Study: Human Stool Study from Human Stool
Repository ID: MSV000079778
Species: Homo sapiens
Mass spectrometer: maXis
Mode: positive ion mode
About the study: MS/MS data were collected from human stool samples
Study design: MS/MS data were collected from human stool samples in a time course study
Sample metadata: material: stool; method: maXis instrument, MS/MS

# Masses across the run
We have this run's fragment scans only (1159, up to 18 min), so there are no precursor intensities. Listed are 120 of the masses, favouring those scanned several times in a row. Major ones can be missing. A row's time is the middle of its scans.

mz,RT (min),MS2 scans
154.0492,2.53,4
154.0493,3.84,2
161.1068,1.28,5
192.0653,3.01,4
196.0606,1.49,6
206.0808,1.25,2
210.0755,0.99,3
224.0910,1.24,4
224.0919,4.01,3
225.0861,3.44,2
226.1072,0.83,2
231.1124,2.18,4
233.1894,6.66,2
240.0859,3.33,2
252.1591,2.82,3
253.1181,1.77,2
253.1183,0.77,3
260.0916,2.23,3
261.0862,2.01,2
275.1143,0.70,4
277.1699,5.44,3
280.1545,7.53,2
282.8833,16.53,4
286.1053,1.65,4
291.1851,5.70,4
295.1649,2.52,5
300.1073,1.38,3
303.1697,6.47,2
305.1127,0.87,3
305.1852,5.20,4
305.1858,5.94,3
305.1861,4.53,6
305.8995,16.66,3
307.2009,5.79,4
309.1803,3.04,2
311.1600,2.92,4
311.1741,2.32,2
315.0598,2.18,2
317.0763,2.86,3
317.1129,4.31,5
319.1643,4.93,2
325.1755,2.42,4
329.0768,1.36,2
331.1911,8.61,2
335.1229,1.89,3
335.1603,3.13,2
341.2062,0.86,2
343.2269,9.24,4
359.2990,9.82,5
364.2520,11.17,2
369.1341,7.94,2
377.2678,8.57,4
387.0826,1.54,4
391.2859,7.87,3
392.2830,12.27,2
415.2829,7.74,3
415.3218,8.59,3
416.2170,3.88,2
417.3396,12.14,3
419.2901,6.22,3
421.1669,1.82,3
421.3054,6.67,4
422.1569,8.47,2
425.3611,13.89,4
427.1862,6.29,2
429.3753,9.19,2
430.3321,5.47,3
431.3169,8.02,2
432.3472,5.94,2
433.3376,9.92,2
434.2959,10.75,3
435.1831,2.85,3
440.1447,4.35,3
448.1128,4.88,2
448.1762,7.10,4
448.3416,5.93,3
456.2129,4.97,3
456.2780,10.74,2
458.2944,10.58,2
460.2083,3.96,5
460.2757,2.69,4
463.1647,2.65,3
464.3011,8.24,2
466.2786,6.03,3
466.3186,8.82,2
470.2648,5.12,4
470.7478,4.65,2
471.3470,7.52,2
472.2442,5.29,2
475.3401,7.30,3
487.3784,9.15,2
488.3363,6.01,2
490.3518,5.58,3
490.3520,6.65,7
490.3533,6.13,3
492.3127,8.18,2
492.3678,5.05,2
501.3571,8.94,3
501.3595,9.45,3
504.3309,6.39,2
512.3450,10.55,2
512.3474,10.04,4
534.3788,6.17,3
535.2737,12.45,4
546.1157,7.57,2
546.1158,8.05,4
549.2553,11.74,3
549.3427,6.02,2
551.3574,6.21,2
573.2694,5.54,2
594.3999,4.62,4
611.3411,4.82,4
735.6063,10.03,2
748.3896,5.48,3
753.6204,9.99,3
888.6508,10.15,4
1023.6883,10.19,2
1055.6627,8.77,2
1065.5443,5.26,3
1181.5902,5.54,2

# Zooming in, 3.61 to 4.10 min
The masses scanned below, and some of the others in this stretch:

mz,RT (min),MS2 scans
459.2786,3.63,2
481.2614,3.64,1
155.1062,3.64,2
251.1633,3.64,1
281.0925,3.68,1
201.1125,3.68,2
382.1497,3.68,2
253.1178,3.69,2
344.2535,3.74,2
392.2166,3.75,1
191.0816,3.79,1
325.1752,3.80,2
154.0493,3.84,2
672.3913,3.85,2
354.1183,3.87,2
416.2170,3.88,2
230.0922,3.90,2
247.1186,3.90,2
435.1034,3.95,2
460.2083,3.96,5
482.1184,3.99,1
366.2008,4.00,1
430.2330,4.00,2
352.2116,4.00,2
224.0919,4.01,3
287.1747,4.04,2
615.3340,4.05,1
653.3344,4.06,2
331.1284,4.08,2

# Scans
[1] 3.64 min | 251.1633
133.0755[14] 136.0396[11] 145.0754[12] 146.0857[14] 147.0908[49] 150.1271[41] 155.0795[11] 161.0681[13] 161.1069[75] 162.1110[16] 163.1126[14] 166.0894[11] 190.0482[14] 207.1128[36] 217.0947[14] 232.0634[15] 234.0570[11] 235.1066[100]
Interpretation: By mass alone: 163.1126 C11H15O+.

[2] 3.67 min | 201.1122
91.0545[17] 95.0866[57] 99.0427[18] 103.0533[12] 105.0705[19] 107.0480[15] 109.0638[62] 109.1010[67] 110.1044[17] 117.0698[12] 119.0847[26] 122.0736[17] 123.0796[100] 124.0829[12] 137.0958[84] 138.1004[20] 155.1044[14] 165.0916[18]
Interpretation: C10H17O4+; most likely C10H16O4 as [M+H]+. No structure assigned. Confidence 0.92.
Peaks:
  91.0545 C7H7+
  95.0866 C7H11+
  103.0533 C8H7+
  105.0705 C8H9+
  107.0480 C7H7O+
  109.0638 C7H9O+ (loss of C3H8O3)
  109.1010 C8H13+ (loss of C2H4O4)
  117.0698 C9H9+
  119.0847 C9H11+
  122.0736 C8H10O+•
  123.0796 C8H11O+ (loss of C2H6O3)
  137.0958 C9H13O+ (loss of CH2O2 + H2O)
  165.0916 C10H13O2+ (loss of 2 H2O)

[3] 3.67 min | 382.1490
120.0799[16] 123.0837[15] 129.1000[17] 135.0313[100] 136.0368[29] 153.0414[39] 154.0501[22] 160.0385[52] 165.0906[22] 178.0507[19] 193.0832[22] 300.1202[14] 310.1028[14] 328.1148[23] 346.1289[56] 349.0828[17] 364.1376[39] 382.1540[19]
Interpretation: Candidate ion formulas, none certain: C18H24NO8+ 0.85. The first would be C18H23NO8 as [M+H]+. If C18H24NO8+: fragment formulas: 364.1376 C18H22NO7+, 346.1289 C18H20NO6+, 178.0507 C9H8NO3+, 165.0906 C10H13O2+, 160.0385 C9H6NO2+, 154.0501 C7H8NO3+, 120.0799 C8H10N+. Mass differences fit H2O to 364.1376, 2 H2O to 346.1289, 3 H2O to 328.1148.

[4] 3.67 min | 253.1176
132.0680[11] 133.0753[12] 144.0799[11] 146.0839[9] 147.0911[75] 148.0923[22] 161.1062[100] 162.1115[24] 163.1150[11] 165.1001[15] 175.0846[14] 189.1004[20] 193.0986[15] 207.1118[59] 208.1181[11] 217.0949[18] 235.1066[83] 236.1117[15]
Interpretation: C12H17N2O4+; most likely C12H16N2O4 as [M+H]+. No structure assigned. Confidence 0.97.
Peaks:
  132.0680 C8H8N2+•
  133.0753 C8H9N2+
  144.0799 C10H10N+
  147.0911 C9H11N2+
  161.1062 C10H13N2+ (loss of C2H4O4)
  207.1118 C11H15N2O2+ (loss of CH2O2)
  235.1066 C12H15N2O3+ (loss of H2O)
Chance of each structure for C12H16N2O4 [M+H]+:
  3-ethyl-2,5-pyrazinedipropanoic acid, CCc1nc(CCC(=O)O)cnc1CCC(=O)O, p=0.43
  Cc1nc(CCC(=O)O)c(C)nc1CCC(=O)O, p=0.11
  O=C(O)CCCc1cnc(CCCC(=O)O)cn1 (in silico), p=0.03
  none of these, p=0.43

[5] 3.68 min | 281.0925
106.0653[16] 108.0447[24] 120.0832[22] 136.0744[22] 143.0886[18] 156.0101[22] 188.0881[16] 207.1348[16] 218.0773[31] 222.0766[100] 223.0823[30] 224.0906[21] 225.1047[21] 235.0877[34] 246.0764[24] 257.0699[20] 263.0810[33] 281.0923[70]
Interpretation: C16H13N2O3+; most likely C16H12N2O3 as [M+H]+. No structure assigned.

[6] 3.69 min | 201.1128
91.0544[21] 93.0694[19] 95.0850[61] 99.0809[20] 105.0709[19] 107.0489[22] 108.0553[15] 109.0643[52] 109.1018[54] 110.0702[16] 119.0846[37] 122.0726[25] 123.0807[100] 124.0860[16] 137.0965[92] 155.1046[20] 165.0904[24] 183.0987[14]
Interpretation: Ion formula C10H17O4+; adduct and structure open. Confidence 1.00.
Peaks:
  91.0544 C7H7+
  93.0694 C7H9+
  95.0850 C7H11+
  99.0809 C6H11O+
  105.0709 C8H9+
  107.0489 C7H7O+
  109.0643 C7H9O+ (loss of C3H8O3)
  109.1018 C8H13+ (loss of C2H4O4)
  119.0846 C9H11+
  122.0726 C8H10O+•
  123.0807 C8H11O+ (loss of C2H6O3)
  137.0965 C9H13O+ (loss of CH2O2 + H2O)
  165.0904 C10H13O2+ (loss of 2 H2O)

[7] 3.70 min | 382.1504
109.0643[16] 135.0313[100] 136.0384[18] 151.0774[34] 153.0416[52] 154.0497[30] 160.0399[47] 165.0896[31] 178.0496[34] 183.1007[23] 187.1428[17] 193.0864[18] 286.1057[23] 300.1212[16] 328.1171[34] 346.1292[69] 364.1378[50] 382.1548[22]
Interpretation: Candidate ion formulas, none certain: C18H24NO8+ 0.78; C19H28NO3S2+ 0.08. The first would be C18H23NO8 as [M+H]+. If C18H24NO8+: peaks explained: 364.1378 C18H22NO7+, 346.1292 C18H20NO6+, 328.1171 C18H18NO5+, 300.1212 C17H18NO4+, 286.1057 C16H16NO4+, 193.0864 C11H13O3+, 183.1007 C10H15O3+, 178.0496 C9H8NO3+, 165.0896 C10H13O2+, 160.0399 C9H6NO2+, 154.0497 C7H8NO3+, 136.0384 C7H6NO2+, 109.0643 C7H9O+. Mass differences fit H2O to 364.1378, 2 H2O to 346.1292, 3 H2O to 328.1171.

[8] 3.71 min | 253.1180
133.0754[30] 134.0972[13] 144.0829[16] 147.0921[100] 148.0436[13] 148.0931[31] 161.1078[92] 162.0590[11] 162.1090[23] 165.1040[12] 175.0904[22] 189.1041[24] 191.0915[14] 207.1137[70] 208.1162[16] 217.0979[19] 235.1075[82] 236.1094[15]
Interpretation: Ion formula probably C12H17N2O4+. Another ion of the same compound would help confirm this. Confidence 0.81.
Peaks:
  133.0754 C8H9N2+
  134.0972 C9H12N+
  147.0921 C9H11N2+
  161.1078 C10H13N2+ (loss of C2H4O4)
  207.1137 C11H15N2O2+ (loss of CH2O2)
  217.0979 C12H13N2O2+ (loss of 2 H2O)
  235.1075 C12H15N2O3+ (loss of H2O)

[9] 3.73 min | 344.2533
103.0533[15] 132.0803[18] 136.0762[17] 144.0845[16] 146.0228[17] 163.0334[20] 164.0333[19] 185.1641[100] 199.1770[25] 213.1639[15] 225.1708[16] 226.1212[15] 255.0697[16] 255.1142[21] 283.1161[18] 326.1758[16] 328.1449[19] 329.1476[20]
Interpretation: Ion formula C17H34N3O4+; adduct and structure open. This scan alone may not settle the call. Some main peaks are unassigned, so the spectrum may be mixed.

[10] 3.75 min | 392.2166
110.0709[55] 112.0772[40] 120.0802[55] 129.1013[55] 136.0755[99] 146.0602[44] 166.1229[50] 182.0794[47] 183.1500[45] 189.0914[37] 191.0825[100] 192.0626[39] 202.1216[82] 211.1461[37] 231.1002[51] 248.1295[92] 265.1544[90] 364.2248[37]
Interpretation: By mass alone: 120.0802 C8H10N+.

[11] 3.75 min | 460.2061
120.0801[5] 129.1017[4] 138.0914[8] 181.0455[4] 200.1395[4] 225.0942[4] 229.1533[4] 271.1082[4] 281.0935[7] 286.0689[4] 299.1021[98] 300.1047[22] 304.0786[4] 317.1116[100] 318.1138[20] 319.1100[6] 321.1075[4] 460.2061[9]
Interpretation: Ion formula probably C23H30N3O7+. Confidence 0.73.
Peaks:
  120.0801 C8H10N+
  129.1017 C6H13N2O+
  138.0914 C8H12NO+
  181.0455 C4H9N2O6+
  200.1395 C9H18N3O2+
  281.0935 C16H13N2O3+
  299.1021 C16H15N2O4+
  317.1116 C16H17N2O5+
  460.2061 C23H30N3O7+ (precursor)

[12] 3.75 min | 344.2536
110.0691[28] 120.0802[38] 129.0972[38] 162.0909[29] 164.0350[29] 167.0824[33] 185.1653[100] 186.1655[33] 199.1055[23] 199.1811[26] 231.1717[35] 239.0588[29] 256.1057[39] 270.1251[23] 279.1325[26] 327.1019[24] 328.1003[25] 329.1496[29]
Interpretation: Ion formula probably C17H34N3O4+. This scan alone may not settle the call. Some main peaks are unassigned, so the spectrum may be mixed.

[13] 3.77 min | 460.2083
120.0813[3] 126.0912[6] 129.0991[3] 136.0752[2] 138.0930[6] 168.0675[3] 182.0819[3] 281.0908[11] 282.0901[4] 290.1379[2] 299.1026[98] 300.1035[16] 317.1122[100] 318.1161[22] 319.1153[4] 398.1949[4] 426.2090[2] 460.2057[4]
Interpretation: Ion formula probably C23H30N3O7+. Confidence 0.73.
Peaks:
  126.0912 C7H12NO+
  281.0908 C16H13N2O3+
  299.1026 C16H15N2O4+
  317.1122 C16H17N2O5+
  460.2057 C23H30N3O7+ (precursor)

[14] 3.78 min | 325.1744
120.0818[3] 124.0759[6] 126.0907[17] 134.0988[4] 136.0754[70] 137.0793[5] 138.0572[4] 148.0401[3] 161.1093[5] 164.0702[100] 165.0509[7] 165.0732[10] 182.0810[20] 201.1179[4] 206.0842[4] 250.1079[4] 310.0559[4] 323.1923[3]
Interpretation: Ion formula probably C16H25N2O5+. This spectrum alone may not be enough to confirm it. Confidence 0.60.
Peaks:
  124.0759 C7H10NO+
  126.0907 C7H12NO+
  136.0754 C8H10NO+
  164.0702 C9H10NO2+
  165.0509 C4H9N2O5+
  182.0810 C9H12NO3+

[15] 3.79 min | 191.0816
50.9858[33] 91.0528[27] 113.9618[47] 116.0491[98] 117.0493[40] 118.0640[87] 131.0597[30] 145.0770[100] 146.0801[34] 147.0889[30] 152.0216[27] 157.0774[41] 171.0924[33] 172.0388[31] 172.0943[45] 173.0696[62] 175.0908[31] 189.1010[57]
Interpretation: Candidate ion formulas, none certain: C10H11N2O2+ 0.86. The first would be C10H10N2O2 as [M+H]+. If C10H11N2O2+: assigned ions: 173.0696 C10H9N2O+, 145.0770 C9H9N2+, 131.0597 C8H7N2+, 118.0640 C8H8N+, 116.0491 C8H6N+. Mass differences fit H2O to 173.0696, CH2O2 to 145.0770, C2H4O2 to 131.0597, C2H5NO2 to 116.0491.

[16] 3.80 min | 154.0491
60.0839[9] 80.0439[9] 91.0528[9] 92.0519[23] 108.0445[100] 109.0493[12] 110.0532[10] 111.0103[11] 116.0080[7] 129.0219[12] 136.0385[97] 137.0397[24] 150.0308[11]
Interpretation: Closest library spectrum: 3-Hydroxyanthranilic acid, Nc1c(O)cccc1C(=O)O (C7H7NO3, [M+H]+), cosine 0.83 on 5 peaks; too weak to name it. Candidate ion formulas, none certain: C7H8NO3+ 0.92. The first would be C7H7NO3 as [M+H]+. If C7H8NO3+: assigned ions: 136.0385 C7H6NO2+, 108.0445 C6H6NO+. Mass differences fit H2O to 136.0385, CH2O2 to 108.0445.

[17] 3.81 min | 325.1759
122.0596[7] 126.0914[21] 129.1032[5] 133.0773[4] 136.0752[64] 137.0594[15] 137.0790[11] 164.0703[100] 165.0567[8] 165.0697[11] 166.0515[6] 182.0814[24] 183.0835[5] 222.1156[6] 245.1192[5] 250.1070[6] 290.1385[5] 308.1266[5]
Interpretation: Ion formula probably C16H25N2O5+. This spectrum alone may not be enough to confirm it. Confidence 0.70.
Peaks:
  122.0596 C7H8NO+
  126.0914 C7H12NO+
  129.1032 C6H13N2O+
  136.0752 C8H10NO+
  137.0594 C8H9O2+
  164.0703 C9H10NO2+
  165.0697 C13H9+
  182.0814 C9H12NO3+
  250.1070 C13H16NO4+ (loss of C3H9NO)
  290.1385 C16H20NO4+ (loss of H2O + NH3)

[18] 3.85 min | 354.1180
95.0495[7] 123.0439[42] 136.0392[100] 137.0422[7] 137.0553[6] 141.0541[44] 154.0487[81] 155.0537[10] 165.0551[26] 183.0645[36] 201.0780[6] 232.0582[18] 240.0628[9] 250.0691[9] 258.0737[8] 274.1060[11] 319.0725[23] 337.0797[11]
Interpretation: Candidate ion formulas, none certain: C16H20NO8+ 0.75. If C16H20NO8+: assigned product ions: 274.1060 C15H16NO4+, 250.0691 C12H12NO5+, 183.0645 C9H11O4+, 165.0551 C9H9O3+, 154.0487 C7H8NO3+, 141.0541 C7H9O3+, 123.0439 C7H7O2+, 95.0495 C6H7O+.

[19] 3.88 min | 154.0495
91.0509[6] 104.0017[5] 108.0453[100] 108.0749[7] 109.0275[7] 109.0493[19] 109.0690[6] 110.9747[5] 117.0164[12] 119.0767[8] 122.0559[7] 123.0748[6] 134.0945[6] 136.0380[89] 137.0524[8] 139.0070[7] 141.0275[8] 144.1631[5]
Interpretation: Candidate ion formulas, none certain: C7H8NO3+ 0.95. The first would be C7H7NO3 as [M+H]+. If C7H8NO3+: fragment formulas: 136.0380 C7H6NO2+, 109.0275 C6H5O2+, 108.0453 C6H6NO+. Mass differences fit H2O to 136.0380.

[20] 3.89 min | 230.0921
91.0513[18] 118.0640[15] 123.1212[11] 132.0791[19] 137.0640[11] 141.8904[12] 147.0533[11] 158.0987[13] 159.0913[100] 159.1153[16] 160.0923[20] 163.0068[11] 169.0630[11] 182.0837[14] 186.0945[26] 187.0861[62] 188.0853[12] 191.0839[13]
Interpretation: Ion formula probably C12H12N3O2+. Some main peaks are unassigned, so the spectrum may be mixed.

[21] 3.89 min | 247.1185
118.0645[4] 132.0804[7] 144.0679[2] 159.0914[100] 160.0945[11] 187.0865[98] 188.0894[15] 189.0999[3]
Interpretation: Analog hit: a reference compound | Nc1nc(O)c(Cc2c[nH]c3ccccc23)o1 | [M+H]+ | delta +17.0265 | +H3N. 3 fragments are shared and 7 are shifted. Ion formula C12H15N4O2+. The scaffold is a hypothesis.
Peaks:
  118.0645 C8H8N+
  132.0804 C9H10N+
  159.0914 C10H11N2+ (loss of C2H4N2O2)
  187.0865 C11H11N2O+ (loss of CH4N2O)

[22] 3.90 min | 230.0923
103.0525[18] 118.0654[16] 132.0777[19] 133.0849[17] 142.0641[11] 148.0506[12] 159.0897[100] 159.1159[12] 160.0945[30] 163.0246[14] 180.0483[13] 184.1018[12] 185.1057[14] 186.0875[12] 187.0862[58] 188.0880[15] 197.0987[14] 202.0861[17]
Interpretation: Ion formula C12H12N3O2+; adduct and structure open. Another ion of the same compound would help confirm this. Some main peaks are unassigned, so the spectrum may be mixed.

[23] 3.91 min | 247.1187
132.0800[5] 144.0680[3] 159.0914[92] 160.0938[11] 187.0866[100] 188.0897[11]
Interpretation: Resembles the [M+H]+ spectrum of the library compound (Nc1nc(O)c(Cc2c[nH]c3ccccc23)o1, m/z 230.0924); the precursor differs by +H3N. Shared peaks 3, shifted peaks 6. That gives C12H15N4O2+. The link is tentative.
Peaks:
  132.0800 C9H10N+
  159.0914 C10H11N2+ (loss of C2H4N2O2)
  187.0866 C11H11N2O+ (loss of CH4N2O)

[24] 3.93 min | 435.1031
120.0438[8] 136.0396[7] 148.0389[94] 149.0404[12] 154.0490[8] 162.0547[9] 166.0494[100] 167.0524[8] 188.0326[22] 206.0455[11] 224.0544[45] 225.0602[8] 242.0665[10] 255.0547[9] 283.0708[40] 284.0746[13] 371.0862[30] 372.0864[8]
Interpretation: C19H19N2O10+; most likely C19H18N2O10 as [M+H]+. No structure assigned. Confidence 0.73.
Peaks:
  120.0438 C7H6NO+
  136.0396 C7H6NO2+
  148.0389 C8H6NO2+
  154.0490 C7H8NO3+
  162.0547 C9H8NO2+
  166.0494 C8H8NO3+
  188.0326 C10H6NO3+
  206.0455 C10H8NO4+
  224.0544 C10H10NO5+
  242.0665 C10H12NO6+
  283.0708 C15H11N2O4+
  371.0862 C18H15N2O7+ (loss of CH2O2 + H2O)

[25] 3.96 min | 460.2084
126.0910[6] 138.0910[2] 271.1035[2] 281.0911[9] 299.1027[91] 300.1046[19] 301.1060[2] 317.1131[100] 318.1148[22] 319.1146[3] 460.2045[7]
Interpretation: Ion formula probably C23H30N3O7+. Confidence 0.73.
Peaks:
  126.0910 C7H12NO+
  281.0911 C16H13N2O3+
  299.1027 C16H15N2O4+
  317.1131 C16H17N2O5+
  460.2045 C23H30N3O7+ (precursor)

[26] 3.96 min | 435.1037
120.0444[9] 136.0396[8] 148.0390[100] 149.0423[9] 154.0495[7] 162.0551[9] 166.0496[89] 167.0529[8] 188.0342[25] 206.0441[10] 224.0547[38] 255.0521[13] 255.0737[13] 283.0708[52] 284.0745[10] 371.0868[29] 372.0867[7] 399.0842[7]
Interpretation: C19H19N2O10+; most likely C19H18N2O10 as [M+H]+. No structure assigned. Confidence 0.73.
Peaks:
  120.0444 C7H6NO+
  136.0396 C7H6NO2+
  148.0390 C8H6NO2+
  154.0495 C7H8NO3+
  162.0551 C9H8NO2+
  166.0496 C8H8NO3+
  188.0342 C10H6NO3+
  206.0441 C10H8NO4+
  224.0547 C10H10NO5+
  255.0521 C14H9NO4+•
  255.0737 C11H13NO6+•
  283.0708 C15H11N2O4+
  371.0868 C18H15N2O7+ (loss of CH2O2 + H2O)
  399.0842 C19H15N2O8+ (loss of 2 H2O)

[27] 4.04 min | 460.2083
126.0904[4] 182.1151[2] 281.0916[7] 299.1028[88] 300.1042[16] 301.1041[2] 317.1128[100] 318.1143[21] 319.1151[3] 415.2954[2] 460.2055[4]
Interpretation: Ion formula probably C23H30N3O7+. Confidence 0.73.
Peaks:
  281.0916 C16H13N2O3+
  299.1028 C16H15N2O4+
  317.1128 C16H17N2O5+
  460.2055 C23H30N3O7+ (precursor)

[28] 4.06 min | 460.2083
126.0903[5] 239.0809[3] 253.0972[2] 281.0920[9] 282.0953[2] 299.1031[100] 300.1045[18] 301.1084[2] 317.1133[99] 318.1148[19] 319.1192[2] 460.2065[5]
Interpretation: Ion formula probably C23H30N3O7+. Confidence 0.73.
Peaks:
  126.0903 C7H12NO+
  281.0920 C16H13N2O3+
  299.1031 C16H15N2O4+
  317.1133 C16H17N2O5+
  460.2065 C23H30N3O7+ (precursor)

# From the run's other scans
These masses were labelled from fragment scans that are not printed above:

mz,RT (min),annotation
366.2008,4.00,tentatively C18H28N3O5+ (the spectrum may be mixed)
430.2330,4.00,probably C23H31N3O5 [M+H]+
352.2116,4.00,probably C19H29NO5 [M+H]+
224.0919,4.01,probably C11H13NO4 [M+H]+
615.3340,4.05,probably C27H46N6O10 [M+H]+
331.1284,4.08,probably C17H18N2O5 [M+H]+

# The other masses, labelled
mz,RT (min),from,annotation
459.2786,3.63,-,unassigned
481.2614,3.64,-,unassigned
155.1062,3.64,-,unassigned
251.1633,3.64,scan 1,unassigned
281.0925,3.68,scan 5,probably C16H12N2O3 [M+H]+
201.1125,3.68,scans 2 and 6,probably C10H16O4 [M+H]+
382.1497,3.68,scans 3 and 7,unassigned
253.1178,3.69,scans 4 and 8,probably C12H16N2O4 [M+H]+
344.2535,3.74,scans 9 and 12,probably C17H34N3O4+ (the spectrum may be mixed)
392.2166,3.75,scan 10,unassigned
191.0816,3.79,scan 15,unassigned
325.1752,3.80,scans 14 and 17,tentatively C16H25N2O5+
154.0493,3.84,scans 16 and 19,unassigned
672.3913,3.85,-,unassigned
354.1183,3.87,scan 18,unassigned
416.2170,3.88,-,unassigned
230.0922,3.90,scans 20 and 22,tentatively C12H12N3O2+ (the spectrum may be mixed)
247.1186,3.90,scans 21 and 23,C12H15N4O2+
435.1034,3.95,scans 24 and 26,probably C19H18N2O10 [M+H]+
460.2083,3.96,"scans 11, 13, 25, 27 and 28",tentatively C23H30N3O7+
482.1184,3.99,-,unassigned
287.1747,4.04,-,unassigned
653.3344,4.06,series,"probably an ethoxylated polymer, one of a series 44.026 Da apart in neutral mass"